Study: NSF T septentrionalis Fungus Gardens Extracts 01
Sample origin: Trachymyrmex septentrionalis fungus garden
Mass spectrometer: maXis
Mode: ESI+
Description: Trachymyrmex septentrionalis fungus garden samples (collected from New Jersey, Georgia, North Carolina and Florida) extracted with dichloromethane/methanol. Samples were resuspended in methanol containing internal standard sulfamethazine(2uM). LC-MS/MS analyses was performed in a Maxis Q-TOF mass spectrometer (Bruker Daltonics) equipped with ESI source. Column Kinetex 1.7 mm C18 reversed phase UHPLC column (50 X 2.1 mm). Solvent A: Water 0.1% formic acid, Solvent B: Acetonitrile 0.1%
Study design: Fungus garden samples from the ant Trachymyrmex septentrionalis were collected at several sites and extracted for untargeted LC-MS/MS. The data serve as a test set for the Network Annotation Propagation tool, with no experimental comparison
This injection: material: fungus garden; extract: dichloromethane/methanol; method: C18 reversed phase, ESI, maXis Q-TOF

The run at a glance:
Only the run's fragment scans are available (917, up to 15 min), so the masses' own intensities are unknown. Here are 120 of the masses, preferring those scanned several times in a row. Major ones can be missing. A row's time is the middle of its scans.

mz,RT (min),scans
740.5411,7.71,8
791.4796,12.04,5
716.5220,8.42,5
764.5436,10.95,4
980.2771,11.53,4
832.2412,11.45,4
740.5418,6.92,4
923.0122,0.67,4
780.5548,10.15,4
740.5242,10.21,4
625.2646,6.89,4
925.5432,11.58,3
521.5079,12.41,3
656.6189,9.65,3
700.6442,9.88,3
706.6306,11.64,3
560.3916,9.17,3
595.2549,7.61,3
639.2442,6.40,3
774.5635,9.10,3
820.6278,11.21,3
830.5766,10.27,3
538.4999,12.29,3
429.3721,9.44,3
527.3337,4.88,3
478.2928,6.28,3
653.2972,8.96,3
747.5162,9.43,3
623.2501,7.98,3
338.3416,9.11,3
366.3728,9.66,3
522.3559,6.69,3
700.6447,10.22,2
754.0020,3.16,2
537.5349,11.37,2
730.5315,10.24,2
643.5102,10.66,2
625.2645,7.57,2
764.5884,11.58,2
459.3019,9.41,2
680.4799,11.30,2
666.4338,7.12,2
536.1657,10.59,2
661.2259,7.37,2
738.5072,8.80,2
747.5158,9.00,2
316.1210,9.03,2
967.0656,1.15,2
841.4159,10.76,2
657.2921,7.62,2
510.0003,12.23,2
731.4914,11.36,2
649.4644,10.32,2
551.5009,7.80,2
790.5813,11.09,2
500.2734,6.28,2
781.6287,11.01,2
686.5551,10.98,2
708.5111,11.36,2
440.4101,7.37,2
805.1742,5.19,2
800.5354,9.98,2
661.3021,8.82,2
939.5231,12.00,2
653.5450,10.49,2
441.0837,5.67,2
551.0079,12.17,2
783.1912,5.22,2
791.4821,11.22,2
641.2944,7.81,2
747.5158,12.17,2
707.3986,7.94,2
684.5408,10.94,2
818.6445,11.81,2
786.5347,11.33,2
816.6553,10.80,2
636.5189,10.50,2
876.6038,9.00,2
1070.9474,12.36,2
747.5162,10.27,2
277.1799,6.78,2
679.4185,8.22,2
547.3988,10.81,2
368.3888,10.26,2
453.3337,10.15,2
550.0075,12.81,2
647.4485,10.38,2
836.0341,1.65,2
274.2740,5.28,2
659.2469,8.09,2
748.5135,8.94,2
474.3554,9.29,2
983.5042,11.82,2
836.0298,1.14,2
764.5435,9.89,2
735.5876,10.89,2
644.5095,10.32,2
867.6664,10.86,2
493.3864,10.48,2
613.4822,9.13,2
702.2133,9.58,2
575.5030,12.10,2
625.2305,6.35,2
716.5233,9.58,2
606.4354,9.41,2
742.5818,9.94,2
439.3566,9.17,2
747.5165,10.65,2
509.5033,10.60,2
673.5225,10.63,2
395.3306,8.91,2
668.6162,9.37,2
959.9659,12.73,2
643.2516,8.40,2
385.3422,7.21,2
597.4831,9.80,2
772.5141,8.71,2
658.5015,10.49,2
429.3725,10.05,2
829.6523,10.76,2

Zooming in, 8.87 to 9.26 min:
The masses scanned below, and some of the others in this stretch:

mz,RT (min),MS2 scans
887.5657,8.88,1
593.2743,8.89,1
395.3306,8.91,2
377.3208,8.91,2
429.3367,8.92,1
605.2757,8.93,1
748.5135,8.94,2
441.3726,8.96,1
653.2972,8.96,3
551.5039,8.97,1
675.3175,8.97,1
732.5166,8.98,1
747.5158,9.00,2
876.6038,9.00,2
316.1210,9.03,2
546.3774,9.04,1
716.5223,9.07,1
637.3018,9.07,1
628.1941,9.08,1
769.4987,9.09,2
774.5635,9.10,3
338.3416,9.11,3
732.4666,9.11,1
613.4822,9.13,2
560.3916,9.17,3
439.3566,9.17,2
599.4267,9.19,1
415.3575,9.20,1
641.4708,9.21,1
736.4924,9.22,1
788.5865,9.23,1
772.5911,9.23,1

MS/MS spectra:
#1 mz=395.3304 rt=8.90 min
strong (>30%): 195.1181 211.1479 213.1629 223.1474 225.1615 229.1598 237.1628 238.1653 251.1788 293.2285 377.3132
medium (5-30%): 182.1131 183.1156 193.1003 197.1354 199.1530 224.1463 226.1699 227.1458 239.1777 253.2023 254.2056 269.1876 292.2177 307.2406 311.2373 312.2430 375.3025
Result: Assigned product ions: 251.1788 C19H23+, 213.1629 C16H21+, 211.1479 C16H19+. Likely formula C28H42O ([M+H]+, ion C28H43O+).

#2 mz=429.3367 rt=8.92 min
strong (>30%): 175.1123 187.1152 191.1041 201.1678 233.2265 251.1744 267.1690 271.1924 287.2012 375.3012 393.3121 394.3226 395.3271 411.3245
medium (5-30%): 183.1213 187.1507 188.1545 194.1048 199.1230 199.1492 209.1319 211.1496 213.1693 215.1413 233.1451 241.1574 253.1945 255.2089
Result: Fragment formulas: 411.3245 C28H43O2+, 287.2012 C19H27O2+, 253.1945 C19H25+, 241.1574 C17H21O+, 233.2265 C17H29+, 175.1123 C12H15O+. Composition C28H45O3+; not identified further.

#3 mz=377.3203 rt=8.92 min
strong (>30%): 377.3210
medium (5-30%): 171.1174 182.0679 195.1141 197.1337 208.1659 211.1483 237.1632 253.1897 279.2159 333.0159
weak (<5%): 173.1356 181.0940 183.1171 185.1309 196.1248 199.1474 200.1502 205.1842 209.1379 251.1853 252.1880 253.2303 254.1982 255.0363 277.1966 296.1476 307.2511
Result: Appears at about the same time as scan 1, and the two masses fit one molecule, C28H42O, as [M+H]+ there and [M+H-H2O]+ here. That would make the ion C28H41+.

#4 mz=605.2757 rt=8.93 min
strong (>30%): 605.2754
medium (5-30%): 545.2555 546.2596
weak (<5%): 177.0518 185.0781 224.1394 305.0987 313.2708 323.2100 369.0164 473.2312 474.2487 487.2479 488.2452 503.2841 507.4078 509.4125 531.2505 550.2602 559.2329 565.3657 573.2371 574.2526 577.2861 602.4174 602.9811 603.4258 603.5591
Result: Losses from the precursor: C2H4O2 to 545.2555. Ion formula probably C36H37N4O5+. Likely class: Tetrapyrroles and derivatives.

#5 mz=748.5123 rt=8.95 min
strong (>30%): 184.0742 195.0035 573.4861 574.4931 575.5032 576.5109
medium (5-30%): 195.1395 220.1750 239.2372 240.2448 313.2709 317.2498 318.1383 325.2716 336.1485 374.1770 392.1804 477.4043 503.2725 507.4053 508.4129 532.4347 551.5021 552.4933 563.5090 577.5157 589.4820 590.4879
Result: Ion formula probably C39H75NO10P+. A better scan would help confirm this.

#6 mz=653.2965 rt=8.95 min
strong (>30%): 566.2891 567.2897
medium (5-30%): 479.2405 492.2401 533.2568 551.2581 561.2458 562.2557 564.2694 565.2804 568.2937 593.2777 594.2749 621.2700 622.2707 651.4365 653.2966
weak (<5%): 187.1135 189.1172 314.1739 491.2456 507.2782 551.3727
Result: Fragments: 621.2700 C36H37N4O6+, 593.2777 C35H37N4O5+, 566.2891 C36H40NO5+, 565.2804 C34H37N4O4+, 564.2694 C31H38N3O7+, 314.1739 C19H24NO3+. Likely formula C37H40N4O7 ([M+H]+, ion C37H41N4O7+). Likely class: Tetrapyrroles and derivatives.
Possible structures for C37H40N4O7 [M+H]+ (probability):
C=Cc1c(C)c2cc3nc(c4c5nc(cc6[nH]c(cc1[nH]2)c(C)c6CC)C(C)=C5C(=O)OC4(OC)C(=O)OC)C(CCC(=O)OC)C3C (0.15)
C=Cc1c(C)c2cc3nc(c(C(=O)C(=O)OC)c4nc(cc5[nH]c(cc1[nH]2)c(C)c5CC)C(C)=C4C(=O)OC)C(CCC(=O)OC)C3C (in silico) (0.05)
other (0.80)

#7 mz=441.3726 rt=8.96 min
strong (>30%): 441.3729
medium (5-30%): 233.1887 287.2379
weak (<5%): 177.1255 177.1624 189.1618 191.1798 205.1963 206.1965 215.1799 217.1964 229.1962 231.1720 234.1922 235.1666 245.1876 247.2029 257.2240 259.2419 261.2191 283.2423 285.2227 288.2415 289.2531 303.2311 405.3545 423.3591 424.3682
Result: Composition C30H49O2+; not identified further. A better scan would help confirm this.
Possible structures (probability):
Oleanolic aldehyde, CC1(C)CCC2(C=O)CCC3(C)C(=CCC4C5(C)CCC(O)C(C)(C)C5CCC43C)C2C1 as [M+H]+ (0.09)
ursolic aldehyde, CC1CCC2(C=O)CCC3(C)C(=CCC4C5(C)CCC(O)C(C)(C)C5CCC43C)C2C1C as [M+H]+ (0.08)
22alpha-Hydroxyerythrodiol, CC1(C)CC(O)C2(CO)CCC3(C)C(=CCC4C5(C)CCC(O)C(C)(C)C5CCC43C)C2C1 as [M+H-H2O]+ (0.08)
CC1(C)CC2C3=CCC4C5(C)CCC(O)C(C)(C)C5CCC4(C)C3(C)CCC2(C)C(O)C1O as [M+H-H2O]+ (0.03)
other (0.72)

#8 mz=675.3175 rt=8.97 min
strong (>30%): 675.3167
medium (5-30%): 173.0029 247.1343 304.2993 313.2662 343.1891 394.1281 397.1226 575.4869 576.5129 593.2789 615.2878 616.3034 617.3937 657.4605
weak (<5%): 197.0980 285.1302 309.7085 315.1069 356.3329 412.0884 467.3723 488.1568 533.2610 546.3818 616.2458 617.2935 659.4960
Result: Losses from the precursor: C3H9N to 616.2458. Ion formula probably C40H43N4O6+. A better scan would help confirm this.

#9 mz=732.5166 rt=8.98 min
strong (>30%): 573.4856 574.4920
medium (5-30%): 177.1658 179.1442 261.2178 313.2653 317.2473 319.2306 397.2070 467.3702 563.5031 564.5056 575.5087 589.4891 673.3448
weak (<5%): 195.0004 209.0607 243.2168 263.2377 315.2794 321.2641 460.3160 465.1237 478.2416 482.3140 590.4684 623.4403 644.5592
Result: Assigned ions: 623.4403 C36H64O6P+, 573.4856 C37H65O4+, 563.5031 C36H67O4+, 460.3160 C24H47NO5P+, 321.2641 C17H37O5+, 317.2473 C21H33O2+. Ion formula probably C39H75NO9P+.

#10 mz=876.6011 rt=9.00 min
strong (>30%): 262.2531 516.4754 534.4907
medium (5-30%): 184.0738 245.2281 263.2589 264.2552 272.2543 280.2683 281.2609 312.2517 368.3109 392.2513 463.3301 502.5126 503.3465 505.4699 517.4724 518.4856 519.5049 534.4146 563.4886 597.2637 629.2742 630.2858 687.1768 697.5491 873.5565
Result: Tentatively the lipid Hex2Cer 34:2;O3 (C46H85NO14, [M+H]+). A better scan would help confirm this.

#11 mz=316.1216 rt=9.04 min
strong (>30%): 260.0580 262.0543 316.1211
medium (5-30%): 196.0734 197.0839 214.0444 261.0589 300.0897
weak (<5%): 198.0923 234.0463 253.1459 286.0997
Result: Losses from the precursor: C4H8 to 260.0580. Assigned product ions: 300.0897 C16H15ClN3O+, 260.0580 C13H11ClN3O+. [M+H]+ of C17H18ClN3O, probably Bumetrizole, Cc1cc(-n2nc3ccc(Cl)cc3n2)c(O)c(C(C)(C)C)c1. Likely class: Azoles.
Possible structures for C17H18ClN3O [M+H]+ (probability):
Bumetrizole, Cc1cc(-n2nc3ccc(Cl)cc3n2)c(O)c(C(C)(C)C)c1 (0.82)
other (0.18)

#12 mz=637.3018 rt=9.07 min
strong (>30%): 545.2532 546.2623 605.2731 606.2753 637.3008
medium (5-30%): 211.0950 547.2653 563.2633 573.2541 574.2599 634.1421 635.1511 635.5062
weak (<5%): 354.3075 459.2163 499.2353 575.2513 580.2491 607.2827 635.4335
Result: Likely formula C37H40N4O6 ([M+H]+, ion C37H41N4O6+). Likely class: Tetrapyrroles and derivatives.
Possible structures for C37H40N4O6 [M+H]+ (probability):
C=Cc1c(C)c2cc3[nH]c(cc4nc(c(CC(=O)OC)c5nc(cc1[nH]2)C(C)=C5C(=O)OC)C(CCC(=O)OC)C4C)c(C)c3C=C (0.33)
C=Cc1cc2cc3[nH]c(cc4nc(cc5nc(cc1[nH]2)C(C)=C5CCC(=O)OC)C(CCC(=O)OC)=C4C)c(C)c3CCC(=O)OC (0.03)
other (0.64)

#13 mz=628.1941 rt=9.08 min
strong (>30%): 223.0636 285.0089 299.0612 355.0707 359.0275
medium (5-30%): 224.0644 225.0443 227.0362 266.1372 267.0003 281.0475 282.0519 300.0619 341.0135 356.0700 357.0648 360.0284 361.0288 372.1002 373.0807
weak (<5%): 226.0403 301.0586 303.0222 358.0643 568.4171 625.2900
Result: Likely siloxane background ion.

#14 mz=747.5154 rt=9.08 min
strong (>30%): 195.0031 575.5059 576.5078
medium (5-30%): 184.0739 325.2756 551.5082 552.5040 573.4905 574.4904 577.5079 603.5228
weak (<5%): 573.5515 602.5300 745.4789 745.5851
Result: Ion formula probably C40H76O10P+. A better scan would help confirm this.

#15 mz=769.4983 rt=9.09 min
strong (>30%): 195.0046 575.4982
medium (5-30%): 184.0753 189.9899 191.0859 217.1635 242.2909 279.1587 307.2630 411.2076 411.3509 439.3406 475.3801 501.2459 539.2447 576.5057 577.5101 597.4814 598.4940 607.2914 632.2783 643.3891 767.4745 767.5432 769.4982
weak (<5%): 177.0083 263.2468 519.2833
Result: Ion formula probably C40H75NaO10P+.

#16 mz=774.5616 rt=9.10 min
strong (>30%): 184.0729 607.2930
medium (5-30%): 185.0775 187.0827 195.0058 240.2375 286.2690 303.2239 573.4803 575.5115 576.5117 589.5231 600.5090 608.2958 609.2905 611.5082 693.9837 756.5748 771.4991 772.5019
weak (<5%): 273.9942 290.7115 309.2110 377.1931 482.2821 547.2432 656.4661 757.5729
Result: Tentatively the lipid PC 34:2;O (C42H80NO9P, [M+H]+).

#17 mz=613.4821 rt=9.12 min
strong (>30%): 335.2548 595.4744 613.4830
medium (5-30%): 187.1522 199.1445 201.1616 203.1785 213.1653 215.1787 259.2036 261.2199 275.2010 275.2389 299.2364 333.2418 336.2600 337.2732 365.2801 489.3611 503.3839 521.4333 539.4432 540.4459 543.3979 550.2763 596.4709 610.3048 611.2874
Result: Ion formula probably C39H65O5+.

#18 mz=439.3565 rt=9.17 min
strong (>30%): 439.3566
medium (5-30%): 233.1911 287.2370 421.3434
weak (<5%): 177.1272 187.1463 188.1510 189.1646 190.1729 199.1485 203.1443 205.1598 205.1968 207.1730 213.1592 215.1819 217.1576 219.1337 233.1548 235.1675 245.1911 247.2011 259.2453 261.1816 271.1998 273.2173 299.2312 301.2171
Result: Fragment formulas: 301.2171 C20H29O2+, 287.2370 C20H31O+, 217.1576 C15H21O+, 189.1646 C14H21+. Composition C30H47O2+; not identified further.

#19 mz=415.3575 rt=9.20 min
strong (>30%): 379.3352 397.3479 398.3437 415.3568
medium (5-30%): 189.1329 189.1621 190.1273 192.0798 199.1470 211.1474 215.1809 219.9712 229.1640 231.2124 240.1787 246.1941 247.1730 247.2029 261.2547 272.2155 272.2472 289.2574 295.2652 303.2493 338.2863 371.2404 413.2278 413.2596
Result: Losses from the precursor: H2O to 397.3479, 2 H2O to 379.3352. Peaks explained: 397.3479 C28H45O+, 379.3352 C28H43+. Likely formula C28H46O2 ([M+H]+, ion C28H47O2+).

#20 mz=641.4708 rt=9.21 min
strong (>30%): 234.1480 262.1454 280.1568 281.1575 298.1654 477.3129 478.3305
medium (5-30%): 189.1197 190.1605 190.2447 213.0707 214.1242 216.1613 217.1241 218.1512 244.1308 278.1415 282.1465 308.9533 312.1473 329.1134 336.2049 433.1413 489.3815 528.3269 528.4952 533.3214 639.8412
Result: Ion formula probably C35H65N2O8+. This ion alone may not settle the call.

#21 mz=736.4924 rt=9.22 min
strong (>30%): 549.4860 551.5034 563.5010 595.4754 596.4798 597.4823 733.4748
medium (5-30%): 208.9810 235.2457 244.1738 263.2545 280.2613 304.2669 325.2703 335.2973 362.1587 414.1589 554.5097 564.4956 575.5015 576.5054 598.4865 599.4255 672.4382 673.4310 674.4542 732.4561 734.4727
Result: Losses from the precursor: C2H8NO4P to 595.4754. Fragments: 575.5015 C37H67O4+, 563.5010 C36H67O4+, 551.5034 C35H67O4+, 549.4860 C35H65O4+. Ion formula probably C41H71NO8P+.

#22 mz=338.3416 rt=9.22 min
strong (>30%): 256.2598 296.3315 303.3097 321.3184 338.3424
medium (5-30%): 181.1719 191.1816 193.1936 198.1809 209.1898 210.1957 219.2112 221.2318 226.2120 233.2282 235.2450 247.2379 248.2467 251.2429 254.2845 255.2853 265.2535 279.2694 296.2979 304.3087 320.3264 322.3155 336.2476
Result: Losses from the precursor: C2H2O to 296.3315. Composition C22H44NO+; not identified further. Much of the strong signal is not assigned to this ion.

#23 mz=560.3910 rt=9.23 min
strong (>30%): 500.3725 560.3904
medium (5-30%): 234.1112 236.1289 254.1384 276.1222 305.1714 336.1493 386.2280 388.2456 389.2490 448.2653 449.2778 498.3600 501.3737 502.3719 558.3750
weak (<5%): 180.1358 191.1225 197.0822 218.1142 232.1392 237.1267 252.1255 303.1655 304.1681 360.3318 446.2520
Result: Likely formula C31H55NO6 ([M+Na]+, ion C31H55NNaO6+).

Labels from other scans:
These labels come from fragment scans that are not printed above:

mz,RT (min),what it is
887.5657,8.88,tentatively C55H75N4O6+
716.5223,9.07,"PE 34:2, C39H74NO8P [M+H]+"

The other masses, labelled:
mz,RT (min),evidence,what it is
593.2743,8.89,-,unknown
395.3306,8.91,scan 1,probably C28H42O [M+H]+
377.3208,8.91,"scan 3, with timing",probably [M+H-H2O]+ of the molecule that gives 395.3306 (C28H42O)
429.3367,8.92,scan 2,probably C28H45O3+
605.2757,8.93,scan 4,tentatively C36H37N4O5+
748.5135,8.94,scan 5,tentatively C39H75NO10P+
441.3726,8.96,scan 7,probably C30H49O2+
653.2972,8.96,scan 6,probably C37H40N4O7 [M+H]+
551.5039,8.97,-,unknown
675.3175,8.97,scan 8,tentatively C40H43N4O6+
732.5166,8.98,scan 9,tentatively C39H75NO9P+
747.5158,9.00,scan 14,tentatively C40H76O10P+
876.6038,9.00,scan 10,"tentatively Hex2Cer 34:2;O3, C46H85NO14 [M+H]+"
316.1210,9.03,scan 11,"likely Bumetrizole, C17H18ClN3O [M+H]+, usually a lab contaminant"
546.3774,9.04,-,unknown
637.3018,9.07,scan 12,probably C37H40N4O6 [M+H]+
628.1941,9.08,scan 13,probably a siloxane background ion
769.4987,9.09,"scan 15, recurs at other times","tentatively C40H75NaO10P+ (perhaps background, or a peak's tail)"
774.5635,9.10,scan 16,"tentatively PC 34:2;O, C42H80NO9P [M+H]+"
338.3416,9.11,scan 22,probably C22H44NO+ (the spectrum may be mixed)
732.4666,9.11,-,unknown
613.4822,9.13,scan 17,tentatively C39H65O5+
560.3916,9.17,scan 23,probably C31H55NO6 [M+Na]+
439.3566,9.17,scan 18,probably C30H47O2+
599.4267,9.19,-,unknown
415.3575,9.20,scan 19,probably C28H46O2 [M+H]+
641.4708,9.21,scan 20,tentatively C35H65N2O8+
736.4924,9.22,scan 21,tentatively C41H71NO8P+
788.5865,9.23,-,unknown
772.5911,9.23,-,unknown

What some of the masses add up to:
- At 8.91 min, 2 masses probably come from one molecule, C28H42O: 395.3306 [M+H]+ and 377.3208 [M+H-H2O]+.